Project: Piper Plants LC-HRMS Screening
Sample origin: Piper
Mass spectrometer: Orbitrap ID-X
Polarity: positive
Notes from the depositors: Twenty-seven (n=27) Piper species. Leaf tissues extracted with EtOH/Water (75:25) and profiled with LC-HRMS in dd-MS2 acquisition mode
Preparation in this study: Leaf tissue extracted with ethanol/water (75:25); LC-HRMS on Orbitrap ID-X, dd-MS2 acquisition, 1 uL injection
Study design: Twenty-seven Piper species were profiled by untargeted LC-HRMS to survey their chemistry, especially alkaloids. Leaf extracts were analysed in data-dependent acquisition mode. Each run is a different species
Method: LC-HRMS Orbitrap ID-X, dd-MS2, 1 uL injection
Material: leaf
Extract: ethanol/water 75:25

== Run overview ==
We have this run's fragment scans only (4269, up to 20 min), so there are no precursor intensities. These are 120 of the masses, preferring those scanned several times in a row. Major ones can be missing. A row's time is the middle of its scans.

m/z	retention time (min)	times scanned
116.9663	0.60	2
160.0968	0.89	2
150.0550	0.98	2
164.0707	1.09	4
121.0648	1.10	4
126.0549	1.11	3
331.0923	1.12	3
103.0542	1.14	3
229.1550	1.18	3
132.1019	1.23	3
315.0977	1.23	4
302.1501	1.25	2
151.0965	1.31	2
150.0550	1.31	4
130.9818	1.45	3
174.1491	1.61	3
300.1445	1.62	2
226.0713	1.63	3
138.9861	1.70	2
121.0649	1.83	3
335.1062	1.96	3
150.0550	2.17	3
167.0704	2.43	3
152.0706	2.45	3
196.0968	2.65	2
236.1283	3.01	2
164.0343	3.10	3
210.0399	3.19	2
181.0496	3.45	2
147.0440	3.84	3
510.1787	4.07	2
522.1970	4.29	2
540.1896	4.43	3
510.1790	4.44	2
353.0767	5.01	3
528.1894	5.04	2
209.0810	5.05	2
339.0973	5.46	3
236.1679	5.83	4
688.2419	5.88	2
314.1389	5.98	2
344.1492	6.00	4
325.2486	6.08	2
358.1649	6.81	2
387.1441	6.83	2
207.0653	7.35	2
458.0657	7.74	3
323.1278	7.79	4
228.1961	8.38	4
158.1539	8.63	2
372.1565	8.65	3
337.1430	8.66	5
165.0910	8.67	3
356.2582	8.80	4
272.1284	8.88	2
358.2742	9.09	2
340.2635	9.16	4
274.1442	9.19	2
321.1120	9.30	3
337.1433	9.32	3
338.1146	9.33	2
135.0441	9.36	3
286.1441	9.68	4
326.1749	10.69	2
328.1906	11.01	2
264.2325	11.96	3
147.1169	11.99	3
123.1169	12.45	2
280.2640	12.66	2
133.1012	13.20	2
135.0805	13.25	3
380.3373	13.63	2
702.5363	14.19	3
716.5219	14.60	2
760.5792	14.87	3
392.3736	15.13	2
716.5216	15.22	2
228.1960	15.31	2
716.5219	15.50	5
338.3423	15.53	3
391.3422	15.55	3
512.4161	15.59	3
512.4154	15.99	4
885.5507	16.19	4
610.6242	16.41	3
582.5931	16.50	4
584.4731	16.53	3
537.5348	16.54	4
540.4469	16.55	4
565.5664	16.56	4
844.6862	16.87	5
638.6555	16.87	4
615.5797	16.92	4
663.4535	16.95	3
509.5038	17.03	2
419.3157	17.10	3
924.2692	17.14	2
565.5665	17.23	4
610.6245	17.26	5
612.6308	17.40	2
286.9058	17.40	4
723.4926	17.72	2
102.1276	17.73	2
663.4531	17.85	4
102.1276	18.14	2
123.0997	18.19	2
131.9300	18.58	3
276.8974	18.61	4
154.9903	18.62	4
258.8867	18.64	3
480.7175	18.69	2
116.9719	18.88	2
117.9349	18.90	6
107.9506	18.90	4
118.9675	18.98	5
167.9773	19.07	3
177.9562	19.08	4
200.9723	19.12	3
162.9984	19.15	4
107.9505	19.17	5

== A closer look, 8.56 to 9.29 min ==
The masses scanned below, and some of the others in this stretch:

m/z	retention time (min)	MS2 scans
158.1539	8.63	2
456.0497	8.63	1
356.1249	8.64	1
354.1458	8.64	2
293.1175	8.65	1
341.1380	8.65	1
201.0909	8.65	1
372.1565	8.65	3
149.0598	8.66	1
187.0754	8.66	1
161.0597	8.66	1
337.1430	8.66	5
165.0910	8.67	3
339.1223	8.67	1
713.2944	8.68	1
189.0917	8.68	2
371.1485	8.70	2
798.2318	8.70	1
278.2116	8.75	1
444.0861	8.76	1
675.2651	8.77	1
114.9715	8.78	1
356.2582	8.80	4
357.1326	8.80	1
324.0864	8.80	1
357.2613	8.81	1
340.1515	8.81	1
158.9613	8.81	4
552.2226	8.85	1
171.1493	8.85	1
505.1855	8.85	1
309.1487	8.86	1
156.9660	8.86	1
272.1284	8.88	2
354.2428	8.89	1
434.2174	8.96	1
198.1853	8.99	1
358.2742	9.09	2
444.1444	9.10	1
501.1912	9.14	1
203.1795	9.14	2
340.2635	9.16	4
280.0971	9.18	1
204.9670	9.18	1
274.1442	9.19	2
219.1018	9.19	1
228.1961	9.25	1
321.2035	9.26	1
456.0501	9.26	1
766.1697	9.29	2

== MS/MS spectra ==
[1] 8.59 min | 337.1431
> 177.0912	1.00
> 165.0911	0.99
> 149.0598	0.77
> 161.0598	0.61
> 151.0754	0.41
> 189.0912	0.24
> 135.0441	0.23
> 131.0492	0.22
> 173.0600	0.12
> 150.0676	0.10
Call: Ion formula C21H21O4+; adduct and structure open. (p = 0.97).
Assigned peaks: 189.0912 = C12H13O2+ (C9H8O2 lost); 177.0912 = C11H13O2+ (C10H8O2 lost); 173.0600 = C11H9O2+ (C10H12O2 lost); 165.0911 = C10H13O2+ (C11H8O2 lost); 161.0598 = C10H9O2+ (C11H12O2 lost); 151.0754 = C9H11O2+ (C12H10O2 lost); 149.0598 = C9H9O2+ (C12H12O2 lost); 135.0441 = C8H7O2+; 131.0492 = C9H7O+

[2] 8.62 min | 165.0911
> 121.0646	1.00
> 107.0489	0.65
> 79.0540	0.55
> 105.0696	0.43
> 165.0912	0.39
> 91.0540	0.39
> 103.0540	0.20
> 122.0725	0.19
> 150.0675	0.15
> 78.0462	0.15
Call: Ion formula C10H13O2+; adduct and structure open. (p = 1.00).
Assigned peaks: 165.0912 = C10H13O2+ precursor; 150.0675 = C9H10O2+•; 122.0725 = C8H10O+•; 121.0646 = C8H9O+ (C2H4O lost); 107.0489 = C7H7O+ (C3H6O lost); 105.0696 = C8H9+ (C2H4O2 lost); 103.0540 = C8H7+ (C2H6O2 lost); 91.0540 = C7H7+ (C3H6O2 lost); 79.0540 = C6H7+ (C4H6O2 lost); 78.0462 = C6H6+•

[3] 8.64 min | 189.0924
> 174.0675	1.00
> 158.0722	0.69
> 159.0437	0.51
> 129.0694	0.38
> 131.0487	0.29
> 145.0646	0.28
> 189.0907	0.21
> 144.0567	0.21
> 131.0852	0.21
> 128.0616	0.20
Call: Small ions: 131.0852 C10H11+, 129.0694 C10H9+.

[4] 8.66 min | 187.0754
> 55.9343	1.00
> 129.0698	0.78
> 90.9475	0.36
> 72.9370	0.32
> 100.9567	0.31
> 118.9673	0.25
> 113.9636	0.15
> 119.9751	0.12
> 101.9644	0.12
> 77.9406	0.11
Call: Ion formula C12H11O2+; adduct and structure open. Possibly formed in the source. Some main peaks are unassigned, so the spectrum may be mixed.

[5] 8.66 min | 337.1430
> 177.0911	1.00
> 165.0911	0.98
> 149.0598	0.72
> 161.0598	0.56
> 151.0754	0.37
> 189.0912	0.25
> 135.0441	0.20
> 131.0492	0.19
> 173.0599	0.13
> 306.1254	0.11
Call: Ion formula C21H21O4+; adduct and structure open. (p = 0.97).
Assigned peaks: 306.1254 = C20H18O3+•; 189.0912 = C12H13O2+ (C9H8O2 lost); 177.0911 = C11H13O2+ (C10H8O2 lost); 173.0599 = C11H9O2+ (C10H12O2 lost); 165.0911 = C10H13O2+ (C11H8O2 lost); 161.0598 = C10H9O2+ (C11H12O2 lost); 151.0754 = C9H11O2+ (C12H10O2 lost); 149.0598 = C9H9O2+ (C12H12O2 lost); 135.0441 = C8H7O2+; 131.0492 = C9H7O+

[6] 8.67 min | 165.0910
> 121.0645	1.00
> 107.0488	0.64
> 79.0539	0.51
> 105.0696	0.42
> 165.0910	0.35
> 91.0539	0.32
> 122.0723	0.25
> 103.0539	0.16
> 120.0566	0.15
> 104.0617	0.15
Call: Ion formula C10H13O2+; adduct and structure open. (p = 1.00).
Assigned peaks: 165.0910 = C10H13O2+ precursor; 122.0723 = C8H10O+•; 121.0645 = C8H9O+ (C2H4O lost); 120.0566 = C8H8O+•; 107.0488 = C7H7O+ (C3H6O lost); 105.0696 = C8H9+ (C2H4O2 lost); 104.0617 = C8H8+•; 103.0539 = C8H7+ (C2H6O2 lost); 91.0539 = C7H7+ (C3H6O2 lost); 79.0539 = C6H7+ (C4H6O2 lost)

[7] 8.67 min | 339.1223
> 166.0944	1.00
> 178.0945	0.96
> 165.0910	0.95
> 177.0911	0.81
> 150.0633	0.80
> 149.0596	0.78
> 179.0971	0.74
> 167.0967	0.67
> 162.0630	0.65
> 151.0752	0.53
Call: Ion formula C20H19O5+; adduct and structure open. This scan alone may not settle the call. Some main peaks are unassigned, so the spectrum may be mixed.

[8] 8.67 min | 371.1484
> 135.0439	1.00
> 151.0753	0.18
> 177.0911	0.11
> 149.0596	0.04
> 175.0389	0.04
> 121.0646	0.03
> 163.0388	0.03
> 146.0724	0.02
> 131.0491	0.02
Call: Tentatively Kusunokinin, COc1ccc(CC2COC(=O)C2Cc2ccc3c(c2)OCO3)cc1OC or a related isomer (C21H22O6, [M+H]+). (p = 0.52). Class: Furanoid lignans.
Ranked candidates for C21H22O6 [M+H]+: Kusunokinin, COc1ccc(CC2COC(=O)C2Cc2ccc3c(c2)OCO3)cc1OC: 50%; COc1ccc(CC2COC(=O)C2Cc2cccc3c2OCO3)cc1OC: 4%; other: 46%
Assigned peaks: 177.0911 = C11H13O2+ (C10H10O4 lost); 151.0753 = C9H11O2+; 149.0596 = C9H9O2+; 135.0439 = C8H7O2+

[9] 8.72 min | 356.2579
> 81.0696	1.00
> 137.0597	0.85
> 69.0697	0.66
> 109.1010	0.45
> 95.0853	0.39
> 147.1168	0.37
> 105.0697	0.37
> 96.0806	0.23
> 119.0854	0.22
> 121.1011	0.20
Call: C23H34NO2+; most likely C23H33NO2 as [M+H]+. No structure assigned. (p = 0.83).
Ranked candidates for C23H33NO2 [M+H]+: CC(C)=CCCC(C)=CCCC(C)=CC=NCCc1ccc(O)c(O)c1 (in silico): 18%; other: 82%
Assigned peaks: 147.1168 = C11H15+; 137.0597 = C8H9O2+; 121.1011 = C9H13+; 119.0854 = C9H11+; 109.1010 = C8H13+; 105.0697 = C8H9+; 96.0806 = C6H10N+; 95.0853 = C7H11+; 81.0696 = C6H9+; 69.0697 = C5H9+

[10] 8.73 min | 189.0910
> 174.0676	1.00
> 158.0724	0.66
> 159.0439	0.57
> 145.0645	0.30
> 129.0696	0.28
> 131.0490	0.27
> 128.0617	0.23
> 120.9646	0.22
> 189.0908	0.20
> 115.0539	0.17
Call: Ion formula C12H13O2+; adduct and structure open. (p = 1.00).
Assigned peaks: 189.0908 = C12H13O2+ precursor; 174.0676 = C11H10O2+•; 159.0439 = C10H7O2+ (C2H6 lost); 158.0724 = C11H10O+•; 145.0645 = C10H9O+ (C2H4O lost); 131.0490 = C9H7O+ (C3H6O lost); 129.0696 = C10H9+ (C2H4O2 lost); 128.0617 = C10H8+•; 115.0539 = C9H7+ (C3H6O2 lost)

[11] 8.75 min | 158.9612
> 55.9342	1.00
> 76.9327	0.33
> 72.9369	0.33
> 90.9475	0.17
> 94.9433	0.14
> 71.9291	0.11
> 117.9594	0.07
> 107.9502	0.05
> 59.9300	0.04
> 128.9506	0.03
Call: Likely inorganic or metal-containing ion. (p = 0.80)

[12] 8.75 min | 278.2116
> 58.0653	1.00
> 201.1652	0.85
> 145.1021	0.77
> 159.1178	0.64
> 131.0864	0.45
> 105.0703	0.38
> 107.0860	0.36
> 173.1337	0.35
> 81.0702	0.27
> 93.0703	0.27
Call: Ion formula C17H28NO2+; adduct and structure open. (p = 0.99).
Assigned peaks: 107.0860 = C8H11+ (C9H17NO2 lost); 105.0703 = C8H9+ (C9H19NO2 lost); 93.0703 = C7H9+ (C10H19NO2 lost); 81.0702 = C6H9+ (C11H19NO2 lost); 58.0653 = C3H8N+

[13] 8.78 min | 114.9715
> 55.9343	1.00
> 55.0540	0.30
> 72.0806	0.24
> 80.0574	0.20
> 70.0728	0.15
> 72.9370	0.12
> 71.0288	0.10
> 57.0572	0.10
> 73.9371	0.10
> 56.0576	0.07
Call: Probably not a sample metabolite as such: iron adduct ion, FeC2H5NO+. (p = 0.97)

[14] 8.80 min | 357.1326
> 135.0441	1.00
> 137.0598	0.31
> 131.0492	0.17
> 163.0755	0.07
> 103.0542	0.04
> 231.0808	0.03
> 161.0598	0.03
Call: Tentatively Haplomyrfolin, COc1cc(CC2COC(=O)C2Cc2ccc3c(c2)OCO3)ccc1O or a related isomer (C20H20O6, [M+H]+). (p = 0.52). Class: Furanoid lignans.
Ranked candidates for C20H20O6 [M+H]+: Haplomyrfolin, COc1cc(CC2COC(=O)C2Cc2ccc3c(c2)OCO3)ccc1O: 25%; Pluviatolide, COc1cc(CC2C(=O)OCC2Cc2ccc3c(c2)OCO3)ccc1O: 4%; other: 71%
Assigned peaks: 163.0755 = C10H11O2+ (C10H10O4 lost); 137.0598 = C8H9O2+; 135.0441 = C8H7O2+; 131.0492 = C9H7O+

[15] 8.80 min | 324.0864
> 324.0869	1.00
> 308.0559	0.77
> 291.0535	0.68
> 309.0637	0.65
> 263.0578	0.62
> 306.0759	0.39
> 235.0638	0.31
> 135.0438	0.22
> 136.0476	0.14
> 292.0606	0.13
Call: C18H14NO5+; most likely C18H13NO5 as [M+H]+. No structure assigned. (p = 0.94).
Assigned peaks: 324.0869 = C18H14NO5+ precursor; 309.0637 = C17H11NO5+•; 308.0559 = C17H10NO5+ (CH4 lost); 306.0759 = C18H12NO4+ (H2O lost); 292.0606 = C17H10NO4+ (CH4O lost); 263.0578 = C16H9NO3+•; 135.0438 = C8H7O2+ (C10H7NO3 lost)

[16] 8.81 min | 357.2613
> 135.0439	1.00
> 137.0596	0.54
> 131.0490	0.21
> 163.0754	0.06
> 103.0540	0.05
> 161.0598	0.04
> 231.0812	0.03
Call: Tentative formulas, best first: C18H38NaO5+, score 0.13. Small ions: 137.0596 C8H9O2+.

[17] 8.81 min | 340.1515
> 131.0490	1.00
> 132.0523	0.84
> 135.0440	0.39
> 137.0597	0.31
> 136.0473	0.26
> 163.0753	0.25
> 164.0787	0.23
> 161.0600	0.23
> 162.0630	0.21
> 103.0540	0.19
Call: Small ions: 137.0597 C8H9O2+, 103.0540 C8H7+.

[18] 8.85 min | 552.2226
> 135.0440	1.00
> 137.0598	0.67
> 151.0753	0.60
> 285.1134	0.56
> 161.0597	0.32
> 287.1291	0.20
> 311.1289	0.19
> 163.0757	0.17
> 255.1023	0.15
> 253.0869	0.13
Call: Small ions: 151.0753 C9H11O2+, 137.0598 C8H9O2+.

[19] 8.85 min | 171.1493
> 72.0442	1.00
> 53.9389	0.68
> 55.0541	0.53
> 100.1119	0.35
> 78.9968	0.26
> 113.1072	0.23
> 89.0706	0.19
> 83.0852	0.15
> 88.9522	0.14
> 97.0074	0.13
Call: C9H19N2O+; most likely C9H18N2O as [M+H]+. No structure assigned. (p = 0.85).
Assigned peaks: 113.1072 = C6H13N2+ (C3H6O lost); 100.1119 = C6H14N+ (C3H5NO lost); 89.0706 = C3H9N2O+ (C6H10 lost); 83.0852 = C6H11+ (C3H8N2O lost); 72.0442 = C3H6NO+ (C6H13N lost); 55.0541 = C4H7+ (C5H12N2O lost)

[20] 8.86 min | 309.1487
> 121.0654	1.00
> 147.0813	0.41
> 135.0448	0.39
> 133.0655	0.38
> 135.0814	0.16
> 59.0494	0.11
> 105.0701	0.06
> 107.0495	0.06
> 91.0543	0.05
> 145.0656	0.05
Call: Small ions: 107.0495 C7H7O+, 105.0701 C8H9+, 59.0494 C3H7O+.

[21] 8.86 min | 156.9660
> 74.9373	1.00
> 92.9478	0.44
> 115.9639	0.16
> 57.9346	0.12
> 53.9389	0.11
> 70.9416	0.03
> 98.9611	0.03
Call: Likely inorganic or metal-containing ion. (p = 0.80)

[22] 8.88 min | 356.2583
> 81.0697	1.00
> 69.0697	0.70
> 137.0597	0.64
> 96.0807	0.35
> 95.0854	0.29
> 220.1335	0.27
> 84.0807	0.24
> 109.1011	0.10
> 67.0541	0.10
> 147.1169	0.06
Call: Ion formula probably C23H34NO2+. (p = 0.83).
Assigned peaks: 220.1335 = C13H18NO2+ (C10H16 lost); 147.1169 = C11H15+; 137.0597 = C8H9O2+; 109.1011 = C8H13+; 96.0807 = C6H10N+; 95.0854 = C7H11+; 84.0807 = C5H10N+; 81.0697 = C6H9+; 69.0697 = C5H9+; 67.0541 = C5H7+

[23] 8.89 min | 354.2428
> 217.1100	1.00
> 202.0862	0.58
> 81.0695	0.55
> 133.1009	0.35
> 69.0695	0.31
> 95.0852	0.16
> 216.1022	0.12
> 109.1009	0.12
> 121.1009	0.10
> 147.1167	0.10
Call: Ion formula C23H32NO2+; adduct and structure open. (p = 0.98). Class: Prenol lipids.
Assigned peaks: 217.1100 = C13H15NO2+•; 216.1022 = C13H14NO2+ (C10H18 lost); 202.0862 = C12H12NO2+ (C11H20 lost); 147.1167 = C11H15+; 133.1009 = C10H13+; 121.1009 = C9H13+; 109.1009 = C8H13+; 95.0852 = C7H11+; 81.0695 = C6H9+; 69.0695 = C5H9+

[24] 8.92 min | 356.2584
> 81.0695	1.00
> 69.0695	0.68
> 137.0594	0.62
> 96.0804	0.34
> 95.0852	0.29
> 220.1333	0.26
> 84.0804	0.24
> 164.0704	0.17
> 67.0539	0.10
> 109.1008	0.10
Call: Ion formula probably C23H34NO2+. (p = 0.83).
Assigned peaks: 220.1333 = C13H18NO2+ (C10H16 lost); 164.0704 = C9H10NO2+ (C14H24 lost); 137.0594 = C8H9O2+; 109.1008 = C8H13+; 96.0804 = C6H10N+; 95.0852 = C7H11+; 84.0804 = C5H10N+; 81.0695 = C6H9+; 69.0695 = C5H9+; 67.0539 = C5H7+

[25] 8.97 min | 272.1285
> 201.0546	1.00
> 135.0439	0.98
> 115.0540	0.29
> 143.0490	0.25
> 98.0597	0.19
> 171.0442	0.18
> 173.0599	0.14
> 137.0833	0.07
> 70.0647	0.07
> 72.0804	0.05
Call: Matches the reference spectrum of Piperyline. Formula C16H17NO3, ion [M+H]+, structure c1c(C=CC=CC(=O)N2CCCC2)ccc2c1OCO2. Class: Organoheterocyclic compounds / Benzodioxoles.
Assigned peaks: 201.0546 = C12H9O3+ (piece *C(=O)C=CC=Cc1ccc2c(c1)OCO2); 173.0599 = C11H9O2+ (piece *C=CC=Cc1ccc2c(c1)OCO2); 171.0442 = C11H7O2+ (C5H11NO lost); 143.0490 = C10H7O+ (C6H11NO2 lost); 135.0439 = C8H7O2+ (C8H11NO lost); 115.0540 = C9H7+ (C7H11NO3 lost); 98.0597 = C5H8NO+ (piece *C(=O)N1CCCC1)

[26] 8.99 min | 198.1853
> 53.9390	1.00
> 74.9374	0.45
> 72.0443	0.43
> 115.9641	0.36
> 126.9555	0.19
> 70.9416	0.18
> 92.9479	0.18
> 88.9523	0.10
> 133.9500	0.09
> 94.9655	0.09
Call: Ion formula probably C12H24NO+. The call may need more than this one scan. Some main peaks are unassigned, so the spectrum may be mixed.

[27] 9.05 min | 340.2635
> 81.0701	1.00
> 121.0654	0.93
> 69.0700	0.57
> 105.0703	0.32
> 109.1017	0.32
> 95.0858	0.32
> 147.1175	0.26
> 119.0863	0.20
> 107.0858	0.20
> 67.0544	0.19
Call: C23H34NO+; most likely C23H33NO as [M+H]+. No structure assigned. (p = 0.95). Class: Prenol lipids.
Ranked candidates for C23H33NO [M+H]+: CC(C)=CCCC(C)=CCCC(C)=CC=NCCc1ccc(O)cc1 (in silico): 14%; other: 86%
Assigned peaks: 147.1175 = C11H15+ (C12H19NO lost); 121.0654 = C8H9O+; 119.0863 = C9H11+; 109.1017 = C8H13+; 107.0858 = C8H11+; 105.0703 = C8H9+; 95.0858 = C7H11+; 81.0701 = C6H9+; 69.0700 = C5H9+; 67.0544 = C5H7+

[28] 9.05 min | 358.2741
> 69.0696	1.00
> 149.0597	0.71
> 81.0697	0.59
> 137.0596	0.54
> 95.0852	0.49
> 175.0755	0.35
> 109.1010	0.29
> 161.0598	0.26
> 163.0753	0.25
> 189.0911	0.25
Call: C23H36NO2+; most likely C23H35NO2 as [M+H]+. No structure assigned. (p = 0.95). Class: Prenol lipids.
Assigned peaks: 189.0911 = C12H13O2+ (C11H23N lost); 175.0755 = C11H11O2+ (C12H25N lost); 163.0753 = C10H11O2+ (C13H25N lost); 161.0598 = C10H9O2+ (C13H27N lost); 149.0597 = C9H9O2+; 137.0596 = C8H9O2+; 109.1010 = C8H13+; 95.0852 = C7H11+; 81.0697 = C6H9+; 69.0696 = C5H9+

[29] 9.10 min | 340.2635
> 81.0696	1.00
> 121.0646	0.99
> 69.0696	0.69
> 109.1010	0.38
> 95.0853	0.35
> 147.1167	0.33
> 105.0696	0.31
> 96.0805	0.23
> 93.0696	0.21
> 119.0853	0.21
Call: Ion formula C23H34NO+; adduct and structure open. (p = 1.00). Class: Prenol lipids.
Assigned peaks: 147.1167 = C11H15+ (C12H19NO lost); 121.0646 = C8H9O+; 119.0853 = C9H11+; 109.1010 = C8H13+; 105.0696 = C8H9+; 96.0805 = C6H10N+; 95.0853 = C7H11+; 93.0696 = C7H9+; 81.0696 = C6H9+; 69.0696 = C5H9+

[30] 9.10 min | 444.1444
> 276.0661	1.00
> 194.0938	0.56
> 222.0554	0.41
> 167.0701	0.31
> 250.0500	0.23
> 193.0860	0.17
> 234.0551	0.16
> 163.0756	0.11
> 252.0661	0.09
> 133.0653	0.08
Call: Ion formula probably C26H22NO6+. (p = 0.74).
Ranked candidates for C26H21NO6 [M+H]+: COc1cc(C2Oc3c(cc4c5c(cc6ccccc6c35)NC4=O)OC2C)cc(OC)c1O: 29%; other: 71%
Assigned peaks: 276.0661 = C17H10NO3+ (C9H12O3 lost); 250.0500 = C15H8NO3+ (C11H14O3 lost); 234.0551 = C15H8NO2+; 222.0554 = C14H8NO2+; 194.0938 = C11H14O3+•; 193.0860 = C11H13O3+; 167.0701 = C9H11O3+; 163.0756 = C10H11O2+; 133.0653 = C9H9O+

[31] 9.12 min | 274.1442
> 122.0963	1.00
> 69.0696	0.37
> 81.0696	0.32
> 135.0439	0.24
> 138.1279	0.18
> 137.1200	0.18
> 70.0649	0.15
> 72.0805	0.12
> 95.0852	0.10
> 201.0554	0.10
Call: C16H20NO3+; most likely C16H19NO3 as [M+H]+. No structure assigned. (p = 0.71).
Assigned peaks: 138.1279 = C9H16N+ (C7H4O3 lost); 135.0439 = C8H7O2+ (C8H13NO lost); 122.0963 = C8H12N+ (C8H8O3 lost); 95.0852 = C7H11+ (C9H9NO3 lost); 81.0696 = C6H9+ (C10H11NO3 lost); 72.0805 = C4H10N+; 70.0649 = C4H8N+; 69.0696 = C5H9+

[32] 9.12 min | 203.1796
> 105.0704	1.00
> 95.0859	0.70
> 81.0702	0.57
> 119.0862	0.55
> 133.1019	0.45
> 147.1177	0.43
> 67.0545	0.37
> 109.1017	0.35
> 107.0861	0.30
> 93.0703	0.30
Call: Ion formula C15H23+; adduct and structure open. (p = 1.00).
Assigned peaks: 133.1019 = C10H13+ (C5H10 lost); 119.0862 = C9H11+ (C6H12 lost); 109.1017 = C8H13+ (C7H10 lost); 107.0861 = C8H11+ (C7H12 lost); 105.0704 = C8H9+ (C7H14 lost); 95.0859 = C7H11+ (C8H12 lost); 93.0703 = C7H9+ (C8H14 lost); 81.0702 = C6H9+ (C9H14 lost); 67.0545 = C5H7+ (C10H16 lost)

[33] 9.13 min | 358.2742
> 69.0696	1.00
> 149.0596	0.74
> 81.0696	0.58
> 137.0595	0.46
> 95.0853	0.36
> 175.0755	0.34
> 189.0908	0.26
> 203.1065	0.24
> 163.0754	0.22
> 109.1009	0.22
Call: C23H36NO2+; most likely C23H35NO2 as [M+H]+. No structure assigned. (p = 0.95). Class: Prenol lipids.
Assigned peaks: 203.1065 = C13H15O2+ (C10H21N lost); 189.0908 = C12H13O2+ (C11H23N lost); 175.0755 = C11H11O2+ (C12H25N lost); 163.0754 = C10H11O2+ (C13H25N lost); 149.0596 = C9H9O2+; 137.0595 = C8H9O2+; 109.1009 = C8H13+; 95.0853 = C7H11+; 81.0696 = C6H9+; 69.0696 = C5H9+

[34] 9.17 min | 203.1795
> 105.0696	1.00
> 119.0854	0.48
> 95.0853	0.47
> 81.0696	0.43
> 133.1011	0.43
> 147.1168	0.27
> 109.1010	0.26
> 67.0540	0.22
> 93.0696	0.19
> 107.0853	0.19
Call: Ion formula C15H23+; adduct and structure open. (p = 1.00).
Assigned peaks: 147.1168 = C11H15+ (C4H8 lost); 133.1011 = C10H13+ (C5H10 lost); 119.0854 = C9H11+ (C6H12 lost); 109.1010 = C8H13+ (C7H10 lost); 107.0853 = C8H11+ (C7H12 lost); 105.0696 = C8H9+ (C7H14 lost); 95.0853 = C7H11+ (C8H12 lost); 93.0696 = C7H9+ (C8H14 lost); 81.0696 = C6H9+ (C9H14 lost); 67.0540 = C5H7+ (C10H16 lost)

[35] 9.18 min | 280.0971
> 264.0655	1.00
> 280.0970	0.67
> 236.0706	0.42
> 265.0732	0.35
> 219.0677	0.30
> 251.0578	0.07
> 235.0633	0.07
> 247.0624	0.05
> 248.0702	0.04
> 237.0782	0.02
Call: C17H14NO3+; most likely C17H13NO3 as [M+H]+. No structure assigned. (p = 0.94).
Ranked candidates for C17H13NO3 [M+H]+: Aristolactam BII, COc1cc2c3c(cc4ccccc4c3c1OC)N=C2O: 22%; COc1cc2ccnc3c2c(c1OC)-c1cc(O)ccc1-3: 7%; COc1cc2ccnc3c2c(c1OC)-c1c(O)cccc1-3: 4%; other: 67%
Assigned peaks: 280.0970 = C17H14NO3+ precursor; 265.0732 = C16H11NO3+•; 264.0655 = C16H10NO3+ (CH4 lost); 248.0702 = C16H10NO2+ (CH4O lost); 236.0706 = C15H10NO2+ (C2H4O lost); 219.0677 = C15H9NO+•

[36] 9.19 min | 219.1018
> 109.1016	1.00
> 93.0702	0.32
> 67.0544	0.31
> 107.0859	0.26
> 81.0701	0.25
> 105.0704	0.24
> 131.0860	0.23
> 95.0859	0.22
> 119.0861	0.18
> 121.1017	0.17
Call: C13H15O3+; most likely C13H14O3 as [M+H]+. No structure assigned. (p = 0.82).
Assigned peaks: 131.0860 = C10H11+ (C3H4O3 lost); 121.1017 = C9H13+ (C4H2O3 lost); 119.0861 = C9H11+ (C4H4O3 lost); 107.0859 = C8H11+ (C5H4O3 lost); 105.0704 = C8H9+ (C5H6O3 lost); 95.0859 = C7H11+ (C6H4O3 lost); 93.0702 = C7H9+ (C6H6O3 lost); 81.0701 = C6H9+ (C7H6O3 lost); 67.0544 = C5H7+ (C8H8O3 lost)

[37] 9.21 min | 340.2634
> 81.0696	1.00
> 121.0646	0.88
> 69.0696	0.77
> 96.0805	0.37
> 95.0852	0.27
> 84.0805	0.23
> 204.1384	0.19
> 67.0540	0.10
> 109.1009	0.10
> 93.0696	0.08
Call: Ion formula C23H34NO+; adduct and structure open. (p = 1.00). Class: Prenol lipids.
Assigned peaks: 204.1384 = C13H18NO+ (C10H16 lost); 121.0646 = C8H9O+; 109.1009 = C8H13+; 96.0805 = C6H10N+; 95.0852 = C7H11+; 93.0696 = C7H9+; 84.0805 = C5H10N+; 81.0696 = C6H9+; 69.0696 = C5H9+; 67.0540 = C5H7+

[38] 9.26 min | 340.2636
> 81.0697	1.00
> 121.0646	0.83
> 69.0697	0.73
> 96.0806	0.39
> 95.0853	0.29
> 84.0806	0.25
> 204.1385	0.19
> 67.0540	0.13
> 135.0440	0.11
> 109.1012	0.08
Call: C23H34NO+; most likely C23H33NO as [M+H]+. No structure assigned. (p = 0.95). Class: Prenol lipids.
Ranked candidates for C23H33NO [M+H]+: CC(C)=CCCC(C)=CCCC(C)=CC=NCCc1ccc(O)cc1 (in silico): 14%; other: 86%
Assigned peaks: 204.1385 = C13H18NO+ (C10H16 lost); 121.0646 = C8H9O+; 109.1012 = C8H13+; 96.0806 = C6H10N+; 95.0853 = C7H11+; 84.0806 = C5H10N+; 81.0697 = C6H9+; 69.0697 = C5H9+; 67.0540 = C5H7+

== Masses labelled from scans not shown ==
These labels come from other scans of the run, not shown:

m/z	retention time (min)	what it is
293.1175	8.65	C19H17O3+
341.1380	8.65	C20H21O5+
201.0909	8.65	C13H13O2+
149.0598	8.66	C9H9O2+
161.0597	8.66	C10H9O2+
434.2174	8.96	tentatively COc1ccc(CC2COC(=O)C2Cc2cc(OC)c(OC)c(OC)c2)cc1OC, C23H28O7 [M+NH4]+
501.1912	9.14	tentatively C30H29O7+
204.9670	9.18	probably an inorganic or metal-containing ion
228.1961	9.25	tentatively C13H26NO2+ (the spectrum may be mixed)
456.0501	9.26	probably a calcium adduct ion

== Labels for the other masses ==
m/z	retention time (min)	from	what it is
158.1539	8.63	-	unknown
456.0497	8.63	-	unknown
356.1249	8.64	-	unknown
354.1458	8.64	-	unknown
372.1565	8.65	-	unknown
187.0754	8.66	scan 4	probably C12H11O2+ (the spectrum may be mixed)
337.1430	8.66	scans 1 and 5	C21H21O4+
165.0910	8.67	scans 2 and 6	C10H13O2+
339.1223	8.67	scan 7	probably C20H19O5+ (the spectrum may be mixed)
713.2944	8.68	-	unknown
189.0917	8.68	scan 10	C12H13O2+
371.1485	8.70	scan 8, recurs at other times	tentatively Kusunokinin or an isomer, C21H22O6 [M+H]+ (perhaps background, or a peak's tail)
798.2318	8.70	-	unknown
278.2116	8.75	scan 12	C17H28NO2+
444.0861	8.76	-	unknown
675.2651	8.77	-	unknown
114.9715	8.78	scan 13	probably an iron adduct ion
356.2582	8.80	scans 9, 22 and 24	probably C23H33NO2 [M+H]+
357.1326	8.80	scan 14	tentatively Haplomyrfolin or an isomer, C20H20O6 [M+H]+
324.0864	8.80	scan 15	probably C18H13NO5 [M+H]+
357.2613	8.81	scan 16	unknown
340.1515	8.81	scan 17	unknown
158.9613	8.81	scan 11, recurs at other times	probably an inorganic or metal-containing ion (perhaps background, or a peak's tail)
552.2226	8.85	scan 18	unknown
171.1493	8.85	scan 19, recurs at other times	probably C9H18N2O [M+H]+ (perhaps background, or a peak's tail)
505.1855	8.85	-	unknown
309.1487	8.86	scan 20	unknown
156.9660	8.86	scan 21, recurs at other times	probably an inorganic or metal-containing ion (perhaps background, or a peak's tail)
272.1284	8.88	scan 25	putatively Piperyline, C16H17NO3 [M+H]+
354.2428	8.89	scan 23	C23H32NO2+
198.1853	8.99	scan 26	tentatively C12H24NO+ (the spectrum may be mixed)
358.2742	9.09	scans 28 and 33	probably C23H35NO2 [M+H]+
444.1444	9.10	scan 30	tentatively C26H22NO6+
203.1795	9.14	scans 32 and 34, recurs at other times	C15H23+ (perhaps background, or a peak's tail)
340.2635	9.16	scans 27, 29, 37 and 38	probably C23H33NO [M+H]+
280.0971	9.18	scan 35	probably C17H13NO3 [M+H]+
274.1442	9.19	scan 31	probably C16H19NO3 [M+H]+
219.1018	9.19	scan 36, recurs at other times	probably C13H14O3 [M+H]+ (perhaps background, or a peak's tail)
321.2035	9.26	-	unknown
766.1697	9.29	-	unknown